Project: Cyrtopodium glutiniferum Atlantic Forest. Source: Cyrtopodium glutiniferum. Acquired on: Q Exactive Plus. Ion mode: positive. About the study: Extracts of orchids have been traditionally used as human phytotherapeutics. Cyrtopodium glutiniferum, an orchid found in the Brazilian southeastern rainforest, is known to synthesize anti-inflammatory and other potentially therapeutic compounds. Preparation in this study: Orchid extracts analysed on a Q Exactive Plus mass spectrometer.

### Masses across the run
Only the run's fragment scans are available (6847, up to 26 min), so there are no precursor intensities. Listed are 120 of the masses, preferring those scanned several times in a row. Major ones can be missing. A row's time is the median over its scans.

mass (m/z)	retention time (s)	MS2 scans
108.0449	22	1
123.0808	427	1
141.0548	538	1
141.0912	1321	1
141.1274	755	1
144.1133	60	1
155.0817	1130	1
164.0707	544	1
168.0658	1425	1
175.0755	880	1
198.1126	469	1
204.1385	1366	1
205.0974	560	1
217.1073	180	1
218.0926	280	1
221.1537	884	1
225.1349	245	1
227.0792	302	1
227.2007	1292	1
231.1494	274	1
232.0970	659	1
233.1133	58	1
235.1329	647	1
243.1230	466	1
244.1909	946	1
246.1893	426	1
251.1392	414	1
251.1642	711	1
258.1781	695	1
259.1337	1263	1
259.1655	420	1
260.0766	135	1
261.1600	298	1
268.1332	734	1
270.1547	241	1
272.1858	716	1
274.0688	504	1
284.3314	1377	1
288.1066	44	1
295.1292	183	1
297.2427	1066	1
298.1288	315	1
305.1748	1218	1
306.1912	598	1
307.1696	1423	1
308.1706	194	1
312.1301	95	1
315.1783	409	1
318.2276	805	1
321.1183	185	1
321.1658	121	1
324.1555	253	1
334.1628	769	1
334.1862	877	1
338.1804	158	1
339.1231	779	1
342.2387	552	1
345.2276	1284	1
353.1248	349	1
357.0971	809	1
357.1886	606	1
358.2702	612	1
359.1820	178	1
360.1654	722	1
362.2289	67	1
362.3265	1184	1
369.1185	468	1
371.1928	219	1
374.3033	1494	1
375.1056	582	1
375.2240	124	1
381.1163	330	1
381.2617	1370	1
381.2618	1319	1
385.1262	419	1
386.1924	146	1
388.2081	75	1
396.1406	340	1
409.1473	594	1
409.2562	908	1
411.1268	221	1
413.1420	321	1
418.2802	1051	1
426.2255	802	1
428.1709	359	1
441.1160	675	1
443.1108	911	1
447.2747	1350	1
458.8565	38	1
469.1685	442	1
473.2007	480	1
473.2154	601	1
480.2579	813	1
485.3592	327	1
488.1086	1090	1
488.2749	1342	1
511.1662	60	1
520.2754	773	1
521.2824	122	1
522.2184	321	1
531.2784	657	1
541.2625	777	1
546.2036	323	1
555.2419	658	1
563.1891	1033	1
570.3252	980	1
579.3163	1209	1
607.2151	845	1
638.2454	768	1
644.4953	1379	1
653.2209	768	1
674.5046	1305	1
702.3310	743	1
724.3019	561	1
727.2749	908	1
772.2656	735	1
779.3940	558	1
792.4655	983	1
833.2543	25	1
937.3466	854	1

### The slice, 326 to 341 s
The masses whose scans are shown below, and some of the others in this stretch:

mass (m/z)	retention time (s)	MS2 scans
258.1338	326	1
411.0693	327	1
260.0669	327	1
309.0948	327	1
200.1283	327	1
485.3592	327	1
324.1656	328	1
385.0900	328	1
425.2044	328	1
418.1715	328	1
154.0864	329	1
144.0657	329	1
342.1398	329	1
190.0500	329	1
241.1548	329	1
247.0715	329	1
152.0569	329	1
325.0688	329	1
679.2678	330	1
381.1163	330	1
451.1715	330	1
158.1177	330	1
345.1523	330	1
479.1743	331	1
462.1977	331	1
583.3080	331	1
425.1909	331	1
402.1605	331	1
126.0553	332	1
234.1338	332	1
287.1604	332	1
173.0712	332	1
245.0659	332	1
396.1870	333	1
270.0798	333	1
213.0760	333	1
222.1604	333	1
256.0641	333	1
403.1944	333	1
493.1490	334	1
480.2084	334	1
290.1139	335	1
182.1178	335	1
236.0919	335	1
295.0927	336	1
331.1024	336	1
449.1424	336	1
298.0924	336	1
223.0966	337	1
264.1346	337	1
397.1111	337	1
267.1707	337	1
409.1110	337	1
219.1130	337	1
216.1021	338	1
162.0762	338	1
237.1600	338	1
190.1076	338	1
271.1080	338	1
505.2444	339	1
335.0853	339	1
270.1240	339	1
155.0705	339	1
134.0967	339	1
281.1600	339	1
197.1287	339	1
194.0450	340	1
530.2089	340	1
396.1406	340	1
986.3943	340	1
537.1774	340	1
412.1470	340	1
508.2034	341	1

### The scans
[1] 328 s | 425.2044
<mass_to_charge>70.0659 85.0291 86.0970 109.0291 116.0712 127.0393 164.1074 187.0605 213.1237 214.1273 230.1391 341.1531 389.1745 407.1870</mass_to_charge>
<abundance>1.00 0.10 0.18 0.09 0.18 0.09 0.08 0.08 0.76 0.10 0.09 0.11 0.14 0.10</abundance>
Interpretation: By mass alone: 164.1074 C10H14NO+, 127.0393 C6H7O3+, 116.0712 C5H10NO2+, 109.0291 C6H5O2+, 86.0970 C5H12N+, 85.0291 C4H5O2+. Formula: undetermined. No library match.

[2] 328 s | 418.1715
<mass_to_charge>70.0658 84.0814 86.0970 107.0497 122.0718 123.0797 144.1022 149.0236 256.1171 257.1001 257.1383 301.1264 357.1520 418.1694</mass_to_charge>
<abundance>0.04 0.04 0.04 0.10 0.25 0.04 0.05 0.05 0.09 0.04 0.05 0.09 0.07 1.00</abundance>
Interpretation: By mass alone: 149.0236 C8H5O3+, 144.1022 C7H14NO2+, 122.0718 C6H8N3+, 107.0497 C7H7O+, 86.0970 C5H12N+, 84.0814 C5H10N+, 70.0658 C4H8N+. Formula: undetermined. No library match.

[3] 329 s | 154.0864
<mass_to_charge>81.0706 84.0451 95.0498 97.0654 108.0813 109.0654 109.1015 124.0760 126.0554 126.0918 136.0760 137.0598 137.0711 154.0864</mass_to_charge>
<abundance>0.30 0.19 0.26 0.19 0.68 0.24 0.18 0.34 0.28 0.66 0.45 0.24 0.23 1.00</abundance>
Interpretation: Tentative composition C8H12NO2+. Confidence 0.77.
Peak assignments: 154.0864 precursor; 137.0598 C8H9O2+ (NH3 lost); 136.0760 C8H10NO+ (H2O lost); 126.0918 C7H12NO+ (CO lost); 126.0554 C6H8NO2+ (C2H4 lost); 124.0760 C7H10NO+ (CH2O lost); 109.0654 C7H9O+ (CH3NO lost); 108.0813 C7H10N+ (CH2O2 lost); 97.0654 C6H9O+ (C2H3NO lost); 95.0498 C6H7O+ (C2H5NO lost); 84.0451 C4H6NO+ (C4H6O lost); 81.0706 C6H9+ (C2H3NO2 lost)

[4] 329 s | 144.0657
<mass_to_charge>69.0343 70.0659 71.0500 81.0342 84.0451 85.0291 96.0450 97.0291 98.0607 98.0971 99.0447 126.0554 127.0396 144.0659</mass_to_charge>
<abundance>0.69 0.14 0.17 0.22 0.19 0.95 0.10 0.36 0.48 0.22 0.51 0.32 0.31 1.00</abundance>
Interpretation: Composition C6H10NO3+; not identified further. Confidence 0.99.
Peak assignments: 144.0659 precursor; 127.0396 C6H7O3+ (NH3 lost); 126.0554 C6H8NO2+ (H2O lost); 99.0447 C5H7O2+ (CH3NO lost); 98.0607 C5H8NO+ (CH2O2 lost); 97.0291 C5H5O2+ (CH5NO lost); 96.0450 C5H6NO+ (CH4O2 lost); 85.0291 C4H5O2+ (C2H5NO lost); 84.0451 C4H6NO+ (C2H4O2 lost); 81.0342 C5H5O+ (CH5NO2 lost); 71.0500 C4H7O+ (C2H3NO2 lost); 70.0659 C4H8N+ (C2H2O3 lost); 69.0343 C4H5O+ (C2H5NO2 lost)

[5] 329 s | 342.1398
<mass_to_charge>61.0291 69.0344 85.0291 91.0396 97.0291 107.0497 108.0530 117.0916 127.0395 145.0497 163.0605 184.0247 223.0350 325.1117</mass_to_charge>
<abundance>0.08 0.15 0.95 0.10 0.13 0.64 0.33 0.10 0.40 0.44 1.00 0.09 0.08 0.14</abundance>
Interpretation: Composition C12H24NO10+; not identified further. Confidence 1.00.
Peak assignments: 184.0247 C7H6NO5+; 163.0605 C6H11O5+; 145.0497 C6H9O4+; 127.0395 C6H7O3+; 117.0916 C6H13O2+; 107.0497 C7H7O+; 97.0291 C5H5O2+; 91.0396 C3H7O3+; 85.0291 C4H5O2+; 69.0344 C4H5O+; 61.0291 C2H5O2+

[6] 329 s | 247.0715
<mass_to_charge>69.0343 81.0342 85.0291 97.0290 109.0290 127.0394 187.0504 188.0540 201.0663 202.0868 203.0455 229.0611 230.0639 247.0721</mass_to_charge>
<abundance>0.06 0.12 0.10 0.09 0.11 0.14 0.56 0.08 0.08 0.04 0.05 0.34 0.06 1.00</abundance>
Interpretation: Composition C12H11N2O4+; not identified further. Confidence 0.98.
Peak assignments: 247.0721 precursor; 229.0611 C12H9N2O3+ (H2O lost); 203.0455 C10H7N2O3+ (C2H4O lost); 201.0663 C11H9N2O2+ (CH2O2 lost); 187.0504 C10H7N2O2+ (C2H4O2 lost); 127.0394 C6H7O3+; 109.0290 C6H5O2+; 97.0290 C5H5O2+; 85.0291 C4H5O2+; 81.0342 C5H5O+; 69.0343 C4H5O+

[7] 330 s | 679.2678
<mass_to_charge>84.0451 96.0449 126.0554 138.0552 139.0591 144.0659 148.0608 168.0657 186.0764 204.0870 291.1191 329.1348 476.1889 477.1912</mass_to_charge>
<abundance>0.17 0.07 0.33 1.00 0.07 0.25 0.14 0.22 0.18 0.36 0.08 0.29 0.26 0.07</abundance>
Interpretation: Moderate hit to (NAG)(anNAM)-Ae, O1C2COC1C(NC(C)=O)C(OC(C)C(=O)NC(C)C(=O)NC(CCC(=O)O)C(=O)O)C2OC1OC(CO)C(O)C(O)C1NC(C)=O; C27H42N4O16 as [M+H]+. The formula is firmer than the structure. Belongs to Carboxylic acids and derivatives.
Peak assignments: 291.1191 C11H19N2O7+; 204.0870 C8H14NO5+; 186.0764 C8H12NO4+; 168.0657 C8H10NO3+; 148.0608 C5H10NO4+; 144.0659 C6H10NO3+; 138.0552 C7H8NO2+; 126.0554 C6H8NO2+; 96.0449 C5H6NO+; 84.0451 C4H6NO+

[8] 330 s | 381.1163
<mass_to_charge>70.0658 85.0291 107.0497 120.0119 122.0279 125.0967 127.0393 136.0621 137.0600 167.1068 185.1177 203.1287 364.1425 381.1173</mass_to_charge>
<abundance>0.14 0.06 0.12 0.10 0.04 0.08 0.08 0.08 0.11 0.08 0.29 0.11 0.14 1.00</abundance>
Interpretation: By mass alone: 136.0621 C5H6N5+, 127.0393 C6H7O3+, 125.0967 C8H13O+, 107.0497 C7H7O+, 85.0291 C4H5O2+, 70.0658 C4H8N+. Formula: undetermined. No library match.

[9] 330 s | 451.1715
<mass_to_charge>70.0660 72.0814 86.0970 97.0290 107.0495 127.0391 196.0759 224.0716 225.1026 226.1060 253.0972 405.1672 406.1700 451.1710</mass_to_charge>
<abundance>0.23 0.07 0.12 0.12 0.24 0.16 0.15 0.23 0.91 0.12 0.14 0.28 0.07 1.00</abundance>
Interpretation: Tentative composition C21H27N2O9+. Confidence 0.65.
Peak assignments: 451.1710 precursor; 405.1672 C20H25N2O7+ (CH2O2 lost); 225.1026 C14H13N2O+; 224.0716 C14H10NO2+; 196.0759 C13H10NO+; 127.0391 C6H7O3+; 107.0495 C7H7O+; 97.0290 C5H5O2+; 86.0970 C5H12N+; 72.0814 C4H10N+; 70.0660 C4H8N+

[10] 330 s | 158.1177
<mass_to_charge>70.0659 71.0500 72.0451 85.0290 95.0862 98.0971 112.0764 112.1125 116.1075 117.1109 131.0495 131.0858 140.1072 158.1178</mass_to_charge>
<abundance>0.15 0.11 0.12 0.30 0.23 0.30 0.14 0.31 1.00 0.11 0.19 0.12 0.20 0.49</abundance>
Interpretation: C8H16NO2+; most likely C8H15NO2 as [M+H]+. No structure assigned. Confidence 0.91.
Chance of each structure for C8H15NO2 [M+H]+: 2-aminooct-4-enoic acid, CCCC=CCC(N)C(=O)O, p=34%; none of these, p=66%
Peak assignments: 158.1178 precursor; 140.1072 C8H14NO+ (H2O lost); 116.1075 C6H14NO+ (C2H2O lost); 112.1125 C7H14N+ (CH2O2 lost); 112.0764 C6H10NO+ (C2H6O lost); 98.0971 C6H12N+ (C2H4O2 lost); 95.0862 C7H11+ (CH5NO2 lost); 85.0290 C4H5O2+ (C4H11N lost); 72.0451 C3H6NO+ (C5H10O lost); 71.0500 C4H7O+ (C4H9NO lost); 70.0659 C4H8N+ (C4H8O2 lost)

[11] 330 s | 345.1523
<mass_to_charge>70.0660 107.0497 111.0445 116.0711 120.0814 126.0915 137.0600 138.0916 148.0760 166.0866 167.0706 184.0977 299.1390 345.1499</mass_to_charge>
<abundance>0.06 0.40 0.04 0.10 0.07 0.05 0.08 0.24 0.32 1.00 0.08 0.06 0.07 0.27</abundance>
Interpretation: By mass alone: 148.0760 C9H10NO+, 138.0916 C8H12NO+, 120.0814 C8H10N+, 116.0711 C5H10NO2+, 107.0497 C7H7O+. Formula: undetermined. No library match.

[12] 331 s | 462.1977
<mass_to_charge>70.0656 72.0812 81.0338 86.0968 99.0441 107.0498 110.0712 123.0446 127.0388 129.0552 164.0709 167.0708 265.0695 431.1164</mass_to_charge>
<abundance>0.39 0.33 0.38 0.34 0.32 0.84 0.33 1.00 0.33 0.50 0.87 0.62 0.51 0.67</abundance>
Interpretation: Composition C20H32NO11+; not identified further. Another ion of the same compound would help confirm this. Confidence 0.93.
Peak assignments: 167.0708 C9H11O3+; 164.0709 C9H10NO2+; 129.0552 C6H9O3+; 127.0388 C6H7O3+; 123.0446 C7H7O2+; 107.0498 C7H7O+; 99.0441 C5H7O2+; 86.0968 C5H12N+; 81.0338 C5H5O+; 72.0812 C4H10N+; 70.0656 C4H8N+

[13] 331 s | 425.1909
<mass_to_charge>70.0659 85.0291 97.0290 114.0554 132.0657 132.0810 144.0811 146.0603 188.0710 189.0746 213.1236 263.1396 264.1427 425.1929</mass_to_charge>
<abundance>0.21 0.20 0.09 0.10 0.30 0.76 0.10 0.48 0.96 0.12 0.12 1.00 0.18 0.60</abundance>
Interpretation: C20H29N2O8+; most likely C20H28N2O8 as [M+H]+. No structure assigned. Confidence 0.99.
Chance of each structure for C20H28N2O8 [M+H]+: CC(CNC(Cc1c[nH]c2ccccc12)C(=O)O)OC1OC(CO)C(O)C(O)C1O (in silico), p=8%; CC(COC1OC(CO)C(O)C(O)C1O)NC(Cc1c[nH]c2ccccc12)C(=O)O (in silico), p=5%; none of these, p=87%
Peak assignments: 425.1929 precursor; 263.1396 C14H19N2O3+; 213.1236 C10H17N2O3+; 188.0710 C11H10NO2+; 146.0603 C9H8NO+; 144.0811 C10H10N+; 132.0810 C9H10N+; 132.0657 C5H10NO3+; 114.0554 C5H8NO2+; 97.0290 C5H5O2+; 85.0291 C4H5O2+; 70.0659 C4H8N+

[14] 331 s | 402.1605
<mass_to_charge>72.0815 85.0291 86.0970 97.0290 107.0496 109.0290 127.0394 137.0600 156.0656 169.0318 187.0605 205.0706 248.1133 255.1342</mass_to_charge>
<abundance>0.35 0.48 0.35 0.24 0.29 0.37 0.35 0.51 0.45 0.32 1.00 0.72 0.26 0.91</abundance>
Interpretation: Tentative composition C14H28NO12+. Confidence 0.81.
Peak assignments: 248.1133 C10H18NO6+; 205.0706 C8H13O6+; 187.0605 C8H11O5+; 156.0656 C7H10NO3+; 137.0600 C8H9O2+; 127.0394 C6H7O3+; 109.0290 C6H5O2+; 107.0496 C7H7O+; 97.0290 C5H5O2+; 85.0291 C4H5O2+

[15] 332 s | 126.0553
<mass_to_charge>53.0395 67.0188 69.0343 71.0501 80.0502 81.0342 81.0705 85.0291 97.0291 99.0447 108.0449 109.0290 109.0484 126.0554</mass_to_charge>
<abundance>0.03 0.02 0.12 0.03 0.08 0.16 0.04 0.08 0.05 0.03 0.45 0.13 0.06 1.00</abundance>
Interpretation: Composition C6H8NO2+; not identified further. Confidence 1.00.
Peak assignments: 126.0554 precursor; 109.0290 C6H5O2+ (NH3 lost); 108.0449 C6H6NO+ (H2O lost); 99.0447 C5H7O2+ (HCN lost); 97.0291 C5H5O2+ (CH3N lost); 85.0291 C4H5O2+ (C2H3N lost); 81.0342 C5H5O+ (CH3NO lost); 80.0502 C5H6N+ (CH2O2 lost); 71.0501 C4H7O+ (C2HNO lost); 69.0343 C4H5O+ (C2H3NO lost); 67.0188 C4H3O+ (C2H5NO lost); 53.0395 C4H5+ (C2H3NO2 lost)

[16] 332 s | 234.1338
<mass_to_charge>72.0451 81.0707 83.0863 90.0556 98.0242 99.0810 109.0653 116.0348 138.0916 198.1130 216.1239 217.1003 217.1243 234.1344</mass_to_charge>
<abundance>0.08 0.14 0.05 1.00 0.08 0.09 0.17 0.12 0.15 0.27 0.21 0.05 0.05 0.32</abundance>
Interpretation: Composition C10H20NO5+; not identified further. Confidence 1.00.
Peak assignments: 234.1344 precursor; 216.1239 C10H18NO4+ (H2O lost); 198.1130 C10H16NO3+ (2 H2O lost); 138.0916 C8H12NO+; 116.0348 C4H6NO3+; 109.0653 C7H9O+; 99.0810 C6H11O+; 98.0242 C4H4NO2+; 90.0556 C3H8NO2+; 83.0863 C6H11+; 81.0707 C6H9+; 72.0451 C3H6NO+

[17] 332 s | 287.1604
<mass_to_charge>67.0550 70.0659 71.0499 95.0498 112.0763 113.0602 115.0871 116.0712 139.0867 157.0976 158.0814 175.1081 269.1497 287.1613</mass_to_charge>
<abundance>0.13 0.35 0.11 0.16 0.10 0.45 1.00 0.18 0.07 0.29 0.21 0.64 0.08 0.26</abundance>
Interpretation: C13H23N2O5+; most likely C13H22N2O5 as [M+H]+. No structure assigned. Confidence 0.96. Likely class: Carboxylic acids and derivatives.
Chance of each structure for C13H22N2O5 [M+H]+: CC(=O)NC(CCCNC(=O)C=C(C)CCO)C(=O)O (in silico), p=16%; CC(=O)CCCC(=O)NCCCC(NC(C)=O)C(=O)O (in silico), p=3%; none of these, p=81%
Peak assignments: 287.1613 precursor; 269.1497 C13H21N2O4+ (H2O lost); 175.1081 C7H15N2O3+; 158.0814 C7H12NO3+; 157.0976 C7H13N2O2+; 139.0867 C7H11N2O+; 116.0712 C5H10NO2+; 115.0871 C5H11N2O+; 113.0602 C6H9O2+; 112.0763 C6H10NO+; 95.0498 C6H7O+; 71.0499 C4H7O+; 70.0659 C4H8N+; 67.0550 C5H7+

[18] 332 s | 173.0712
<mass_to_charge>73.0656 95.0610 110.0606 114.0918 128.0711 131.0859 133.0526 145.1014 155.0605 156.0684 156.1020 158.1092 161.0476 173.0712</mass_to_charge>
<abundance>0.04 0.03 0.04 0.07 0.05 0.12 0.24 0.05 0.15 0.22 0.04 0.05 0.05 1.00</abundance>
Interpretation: C10H9N2O+; most likely C10H8N2O as [M+H]+. No structure assigned.

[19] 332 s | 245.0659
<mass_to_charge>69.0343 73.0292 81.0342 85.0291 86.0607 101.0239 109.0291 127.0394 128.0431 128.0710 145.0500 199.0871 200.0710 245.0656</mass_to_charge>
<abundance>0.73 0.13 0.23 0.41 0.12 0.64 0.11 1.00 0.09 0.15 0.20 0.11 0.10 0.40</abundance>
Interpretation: Composition C10H13O7+; not identified further. Confidence 0.99.
Chance of each structure for C10H16O9 [M+H-2H2O]+: O=C(O)CCC(=O)OCC1OC(O)C(O)C(O)C1O, p=16%; none of these, p=84%
Peak assignments: 245.0656 precursor; 145.0500 C6H9O4+; 127.0394 C6H7O3+; 109.0291 C6H5O2+; 101.0239 C4H5O3+; 85.0291 C4H5O2+; 81.0342 C5H5O+; 73.0292 C3H5O2+; 69.0343 C4H5O+

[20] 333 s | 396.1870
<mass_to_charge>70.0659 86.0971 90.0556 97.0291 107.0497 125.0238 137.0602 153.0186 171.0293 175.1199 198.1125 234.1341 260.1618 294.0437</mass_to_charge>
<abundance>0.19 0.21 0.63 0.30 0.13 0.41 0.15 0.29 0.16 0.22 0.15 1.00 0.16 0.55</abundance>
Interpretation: C16H30NO10+; most likely C16H29NO10 as [M+H]+. No structure assigned. Confidence 0.97. Likely class: Fatty Acyls.
Peak assignments: 234.1341 C10H20NO5+; 198.1125 C10H16NO3+; 171.0293 C7H7O5+; 153.0186 C7H5O4+; 137.0602 C8H9O2+; 125.0238 C6H5O3+; 107.0497 C7H7O+; 97.0291 C5H5O2+; 90.0556 C3H8NO2+; 86.0971 C5H12N+; 70.0659 C4H8N+

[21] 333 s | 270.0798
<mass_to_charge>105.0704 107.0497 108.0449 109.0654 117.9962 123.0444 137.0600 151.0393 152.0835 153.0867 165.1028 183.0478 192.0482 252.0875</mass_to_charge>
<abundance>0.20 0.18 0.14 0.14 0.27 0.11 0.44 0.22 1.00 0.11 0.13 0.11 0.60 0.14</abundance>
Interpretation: C12H16NO4S+; most likely C12H15NO4S as [M+H]+. No structure assigned. Confidence 0.82.
Peak assignments: 192.0482 C10H10NOS+ (C2H6O3 lost); 183.0478 C9H11O2S+ (C3H5NO2 lost); 152.0835 C9H12O2+•; 151.0393 C8H7O3+; 137.0600 C8H9O2+; 123.0444 C7H7O2+; 117.9962 C3H4NO2S+; 109.0654 C7H9O+; 108.0449 C6H6NO+; 107.0497 C7H7O+; 105.0704 C8H9+

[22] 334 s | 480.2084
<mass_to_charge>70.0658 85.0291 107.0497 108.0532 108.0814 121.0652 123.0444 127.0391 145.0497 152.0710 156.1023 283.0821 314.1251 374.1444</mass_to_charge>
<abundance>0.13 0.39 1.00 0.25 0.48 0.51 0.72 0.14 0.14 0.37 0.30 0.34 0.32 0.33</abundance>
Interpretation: Composition C20H34NO12+; not identified further. Confidence 1.00.
Peak assignments: 314.1251 C14H20NO7+; 156.1023 C8H14NO2+; 152.0710 C8H10NO2+; 145.0497 C6H9O4+; 127.0391 C6H7O3+; 123.0444 C7H7O2+; 121.0652 C8H9O+; 107.0497 C7H7O+; 85.0291 C4H5O2+

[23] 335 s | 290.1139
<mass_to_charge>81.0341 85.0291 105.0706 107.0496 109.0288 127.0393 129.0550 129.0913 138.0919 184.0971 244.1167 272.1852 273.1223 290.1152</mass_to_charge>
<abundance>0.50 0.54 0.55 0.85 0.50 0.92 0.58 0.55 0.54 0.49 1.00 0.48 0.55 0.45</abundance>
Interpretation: C14H16N3O4+; most likely C14H15N3O4 as [M+H]+. No structure assigned. Confidence 0.90. Likely class: Carboxylic acids and derivatives. A better scan would help confirm this.
Peak assignments: 290.1152 precursor; 138.0919 C8H12NO+; 129.0550 C6H9O3+; 127.0393 C6H7O3+; 109.0288 C6H5O2+; 107.0496 C7H7O+; 105.0706 C8H9+; 85.0291 C4H5O2+; 81.0341 C5H5O+

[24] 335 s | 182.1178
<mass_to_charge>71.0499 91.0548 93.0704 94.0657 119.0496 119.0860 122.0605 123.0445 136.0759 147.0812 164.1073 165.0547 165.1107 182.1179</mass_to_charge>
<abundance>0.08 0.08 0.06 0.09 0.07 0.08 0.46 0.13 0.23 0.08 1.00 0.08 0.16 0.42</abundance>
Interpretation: C10H16NO2+; most likely C10H15NO2 as [M+H]+. No structure assigned. Confidence 0.94.
Peak assignments: 182.1179 precursor; 164.1073 C10H14NO+ (H2O lost); 147.0812 C10H11O+ (H2O + NH3 lost); 136.0759 C8H10NO+ (C2H6O lost); 123.0445 C7H7O2+ (C3H9N lost); 122.0605 C7H8NO+ (C3H8O lost); 119.0860 C9H11+ (CH5NO2 lost); 119.0496 C8H7O+; 94.0657 C6H8N+ (C4H8O2 lost); 93.0704 C7H9+ (C3H7NO2 lost); 91.0548 C7H7+ (C3H9NO2 lost); 71.0499 C4H7O+

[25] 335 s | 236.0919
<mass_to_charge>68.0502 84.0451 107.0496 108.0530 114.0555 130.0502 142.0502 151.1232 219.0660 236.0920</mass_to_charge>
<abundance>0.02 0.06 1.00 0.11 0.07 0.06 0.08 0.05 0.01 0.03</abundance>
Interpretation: Composition C12H14NO4+; not identified further. Confidence 1.00.
Peak assignments: 236.0920 precursor; 142.0502 C6H8NO3+ (C6H6O lost); 130.0502 C5H8NO3+; 114.0555 C5H8NO2+; 107.0496 C7H7O+; 84.0451 C4H6NO+

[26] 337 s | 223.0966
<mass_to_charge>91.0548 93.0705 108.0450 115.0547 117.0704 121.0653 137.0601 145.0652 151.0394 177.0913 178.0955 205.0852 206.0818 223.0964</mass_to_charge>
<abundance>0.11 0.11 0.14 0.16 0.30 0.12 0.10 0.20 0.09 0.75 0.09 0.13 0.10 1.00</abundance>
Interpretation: C12H15O4+; most likely C12H14O4 as [M+H]+. No structure assigned. Confidence 0.94.
Peak assignments: 223.0964 precursor; 177.0913 C11H13O2+ (CH2O2 lost); 151.0394 C8H7O3+ (C4H8O lost); 145.0652 C10H9O+ (C2H6O3 lost); 137.0601 C8H9O2+ (C4H6O2 lost); 121.0653 C8H9O+; 117.0704 C9H9+; 115.0547 C9H7+; 93.0705 C7H9+; 91.0548 C7H7+

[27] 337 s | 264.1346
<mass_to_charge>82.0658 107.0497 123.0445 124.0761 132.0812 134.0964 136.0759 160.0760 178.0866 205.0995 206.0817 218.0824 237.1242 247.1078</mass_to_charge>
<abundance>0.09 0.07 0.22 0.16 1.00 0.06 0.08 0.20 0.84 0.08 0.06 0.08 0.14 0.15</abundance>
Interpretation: Tentative composition C13H18N3O3+. Confidence 0.65.
Peak assignments: 247.1078 C13H15N2O3+ (NH3 lost); 237.1242 C12H17N2O3+ (HCN lost); 218.0824 C12H12NO3+ (CH6N2 lost); 206.0817 C11H12NO3+ (C2H6N2 lost); 178.0866 C10H12NO2+ (C3H6N2O lost); 160.0760 C10H10NO+; 136.0759 C8H10NO+; 134.0964 C9H12N+; 132.0812 C9H10N+; 124.0761 C7H10NO+; 123.0445 C7H7O2+; 107.0497 C7H7O+; 82.0658 C5H8N+

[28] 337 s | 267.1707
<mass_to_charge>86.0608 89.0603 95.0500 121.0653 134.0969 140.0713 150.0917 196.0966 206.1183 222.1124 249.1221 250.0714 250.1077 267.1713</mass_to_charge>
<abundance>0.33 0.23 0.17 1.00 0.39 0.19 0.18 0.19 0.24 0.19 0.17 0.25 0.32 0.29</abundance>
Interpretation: Tentative composition C14H23N2O3+. Confidence 0.79.
Peak assignments: 267.1713 precursor; 206.1183 C12H16NO2+ (C2H7NO lost); 150.0917 C9H12NO+; 140.0713 C7H10NO2+; 134.0969 C9H12N+; 121.0653 C8H9O+; 95.0500 C6H7O+; 86.0608 C4H8NO+

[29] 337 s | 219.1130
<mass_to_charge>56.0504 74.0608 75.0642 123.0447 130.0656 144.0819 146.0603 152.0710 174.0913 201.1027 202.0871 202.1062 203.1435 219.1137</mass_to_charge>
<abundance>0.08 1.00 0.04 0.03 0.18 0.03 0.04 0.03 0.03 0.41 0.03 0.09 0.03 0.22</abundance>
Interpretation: C12H15N2O2+; most likely C12H14N2O2 as [M+H]+. No structure assigned. Confidence 0.99.
Chance of each structure for C12H14N2O2 [M+H]+: 2-(2-hydroxyethylamino)-1-(1H-indol-3-yl)ethanone, O=C(CNCCO)c1c[nH]c2ccccc12, p=37%; none of these, p=63%
Peak assignments: 219.1137 precursor; 201.1027 C12H13N2O+ (H2O lost); 130.0656 C9H8N+ (C3H7NO2 lost); 74.0608 C3H8NO+; 56.0504 C3H6N+

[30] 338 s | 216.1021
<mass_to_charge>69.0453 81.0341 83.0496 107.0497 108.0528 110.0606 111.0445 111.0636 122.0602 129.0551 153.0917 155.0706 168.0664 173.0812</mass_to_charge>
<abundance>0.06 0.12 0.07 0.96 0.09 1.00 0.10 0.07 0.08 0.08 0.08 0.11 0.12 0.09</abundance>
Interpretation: C13H14NO2+; most likely C13H13NO2 as [M+H]+. No structure assigned. Confidence 0.97.
Peak assignments: 122.0602 C7H8NO+ (C6H6O lost); 111.0445 C6H7O2+; 110.0606 C6H8NO+; 107.0497 C7H7O+; 83.0496 C5H7O+; 81.0341 C5H5O+

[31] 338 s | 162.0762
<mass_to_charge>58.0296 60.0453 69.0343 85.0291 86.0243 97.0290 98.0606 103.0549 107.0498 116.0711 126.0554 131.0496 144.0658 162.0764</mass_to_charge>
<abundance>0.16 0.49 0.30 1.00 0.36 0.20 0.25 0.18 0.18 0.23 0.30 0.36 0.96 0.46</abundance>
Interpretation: Composition C6H12NO4+; not identified further. Confidence 1.00.
Chance of each structure: 2-amino-3,4,5,6-tetrahydroxyhexanal, NC(C=O)C(O)C(O)C(O)CO as [M+H-H2O]+, p=11%; Glucosamine, NC1C(O)OC(CO)C(O)C1O as [M+H-H2O]+, p=5%; 3-amino-2,3-dideoxy-scyllo-inosose, NC1CC(=O)C(O)C(O)C1O as [M+H]+, p=3%; none of these, p=81%
Peak assignments: 162.0764 precursor; 144.0658 C6H10NO3+ (H2O lost); 126.0554 C6H8NO2+ (2 H2O lost); 116.0711 C5H10NO2+ (CH2O2 lost); 98.0606 C5H8NO+ (CH2O2 + H2O lost); 97.0290 C5H5O2+; 86.0243 C3H4NO2+ (C3H8O2 lost); 85.0291 C4H5O2+ (C2H7NO2 lost); 69.0343 C4H5O+ (C2H7NO3 lost); 60.0453 C2H6NO+; 58.0296 C2H4NO+

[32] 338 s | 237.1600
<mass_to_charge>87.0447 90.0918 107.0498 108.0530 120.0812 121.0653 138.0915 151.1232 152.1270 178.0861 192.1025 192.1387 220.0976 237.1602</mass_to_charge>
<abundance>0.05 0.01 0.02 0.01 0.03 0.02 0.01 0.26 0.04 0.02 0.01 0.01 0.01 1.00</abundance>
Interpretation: Composition C13H21N2O2+; not identified further. Confidence 0.98.
Peak assignments: 237.1602 precursor; 178.0861 C10H12NO2+ (C3H9N lost); 151.1232 C9H15N2+ (C4H6O2 lost); 121.0653 C8H9O+; 120.0812 C8H10N+; 107.0498 C7H7O+; 87.0447 C4H7O2+

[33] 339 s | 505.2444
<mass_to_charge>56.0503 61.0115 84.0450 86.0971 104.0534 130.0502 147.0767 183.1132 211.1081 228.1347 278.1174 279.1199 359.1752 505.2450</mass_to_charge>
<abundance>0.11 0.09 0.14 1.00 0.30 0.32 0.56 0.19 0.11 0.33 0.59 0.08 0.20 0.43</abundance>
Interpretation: C20H37N6O7S+; most likely C20H36N6O7S as [M+H]+. No structure assigned. Confidence 1.00. Likely class: Polypeptides.
Chance of each structure for C20H36N6O7S [M+H]+: CSCCC(NC(=O)C(CC(N)=O)NC(=O)C(N)CC(C)C)C(=O)NC(CCC(N)=O)C(=O)O (in silico), p=16%; none of these, p=84%
Peak assignments: 505.2450 precursor; 278.1174 C10H20N3O4S+; 228.1347 C10H18N3O3+; 211.1081 C10H15N2O3+; 183.1132 C9H15N2O2+; 147.0767 C5H11N2O3+; 130.0502 C5H8NO3+; 104.0534 C4H10NS+; 86.0971 C5H12N+; 84.0450 C4H6NO+; 61.0115 C2H5S+; 56.0503 C3H6N+

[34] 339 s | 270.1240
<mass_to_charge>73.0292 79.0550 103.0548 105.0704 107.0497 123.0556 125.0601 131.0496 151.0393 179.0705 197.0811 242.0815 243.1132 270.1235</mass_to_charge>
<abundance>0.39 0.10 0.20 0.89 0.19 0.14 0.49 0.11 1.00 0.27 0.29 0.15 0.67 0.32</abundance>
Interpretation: Composition C15H16N3O2+; not identified further. Confidence 0.99.
Peak assignments: 270.1235 precursor; 243.1132 C14H15N2O2+ (HCN lost); 179.0705 C8H9N3O2+•; 131.0496 C9H7O+; 125.0601 C7H9O2+; 123.0556 C6H7N2O+; 107.0497 C7H7O+; 105.0704 C8H9+; 103.0548 C8H7+; 79.0550 C6H7+; 73.0292 C3H5O2+

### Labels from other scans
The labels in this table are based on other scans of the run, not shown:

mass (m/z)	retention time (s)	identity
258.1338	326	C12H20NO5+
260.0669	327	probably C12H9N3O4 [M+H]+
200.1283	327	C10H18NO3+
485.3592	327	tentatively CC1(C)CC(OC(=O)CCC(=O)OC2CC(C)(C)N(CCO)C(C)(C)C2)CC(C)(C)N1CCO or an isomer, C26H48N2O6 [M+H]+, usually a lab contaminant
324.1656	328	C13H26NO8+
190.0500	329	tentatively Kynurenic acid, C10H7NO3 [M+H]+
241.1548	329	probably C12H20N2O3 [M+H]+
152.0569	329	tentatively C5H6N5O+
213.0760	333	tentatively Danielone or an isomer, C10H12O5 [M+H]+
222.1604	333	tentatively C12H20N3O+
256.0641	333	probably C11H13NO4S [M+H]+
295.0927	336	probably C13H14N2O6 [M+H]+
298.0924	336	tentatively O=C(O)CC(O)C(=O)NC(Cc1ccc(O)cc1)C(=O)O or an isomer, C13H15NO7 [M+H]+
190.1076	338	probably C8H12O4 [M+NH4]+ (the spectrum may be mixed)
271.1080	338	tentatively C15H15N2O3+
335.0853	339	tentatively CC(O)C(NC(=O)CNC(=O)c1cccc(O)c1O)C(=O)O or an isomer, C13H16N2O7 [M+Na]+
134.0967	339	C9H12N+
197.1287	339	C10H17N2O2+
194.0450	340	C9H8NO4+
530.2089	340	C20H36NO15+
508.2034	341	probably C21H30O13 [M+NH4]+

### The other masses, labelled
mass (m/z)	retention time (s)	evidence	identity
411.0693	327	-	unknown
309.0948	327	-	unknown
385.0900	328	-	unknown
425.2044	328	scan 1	unknown
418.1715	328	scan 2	unknown
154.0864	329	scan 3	tentatively C8H12NO2+
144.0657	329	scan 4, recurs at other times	C6H10NO3+ (perhaps background, or a peak's tail)
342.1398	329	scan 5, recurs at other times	C12H24NO10+ (perhaps background, or a peak's tail)
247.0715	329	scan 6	C12H11N2O4+
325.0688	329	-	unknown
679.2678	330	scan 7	tentatively (NAG)(anNAM)-Ae or an isomer, C27H42N4O16 [M+H]+
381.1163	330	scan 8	unknown
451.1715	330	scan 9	tentatively C21H27N2O9+
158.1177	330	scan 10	probably C8H15NO2 [M+H]+
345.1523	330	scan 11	unknown
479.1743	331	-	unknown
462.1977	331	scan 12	probably C20H32NO11+
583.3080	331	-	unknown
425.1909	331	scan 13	probably C20H28N2O8 [M+H]+
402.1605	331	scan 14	tentatively C14H28NO12+
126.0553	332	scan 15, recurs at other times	C6H8NO2+ (perhaps background, or a peak's tail)
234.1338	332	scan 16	C10H20NO5+
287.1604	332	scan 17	probably C13H22N2O5 [M+H]+
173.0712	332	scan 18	probably C10H8N2O [M+H]+
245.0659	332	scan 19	C10H13O7+
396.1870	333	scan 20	probably C16H29NO10 [M+H]+
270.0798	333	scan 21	probably C12H15NO4S [M+H]+
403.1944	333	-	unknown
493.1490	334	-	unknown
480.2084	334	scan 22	C20H34NO12+
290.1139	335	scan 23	probably C14H15N3O4 [M+H]+
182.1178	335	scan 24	probably C10H15NO2 [M+H]+
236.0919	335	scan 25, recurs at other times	C12H14NO4+ (perhaps background, or a peak's tail)
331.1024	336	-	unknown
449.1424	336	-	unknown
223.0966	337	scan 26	probably C12H14O4 [M+H]+
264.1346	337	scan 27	tentatively C13H18N3O3+
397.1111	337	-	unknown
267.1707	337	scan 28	tentatively C14H23N2O3+
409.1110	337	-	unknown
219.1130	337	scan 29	probably C12H14N2O2 [M+H]+
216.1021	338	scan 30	probably C13H13NO2 [M+H]+
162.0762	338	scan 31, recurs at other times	C6H12NO4+ (perhaps background, or a peak's tail)
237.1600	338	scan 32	C13H21N2O2+
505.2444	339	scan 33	probably C20H36N6O7S [M+H]+
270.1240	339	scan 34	C15H16N3O2+
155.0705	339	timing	probably [M+H-H2O]+ of the molecule that gives 190.1076 (C8H12O4)
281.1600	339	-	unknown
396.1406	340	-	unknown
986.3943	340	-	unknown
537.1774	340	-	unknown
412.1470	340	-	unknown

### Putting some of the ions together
- At 338 s, 2 masses probably come from one molecule, C8H12O4: 190.1076 [M+NH4]+ and 155.0705 [M+H-H2O]+.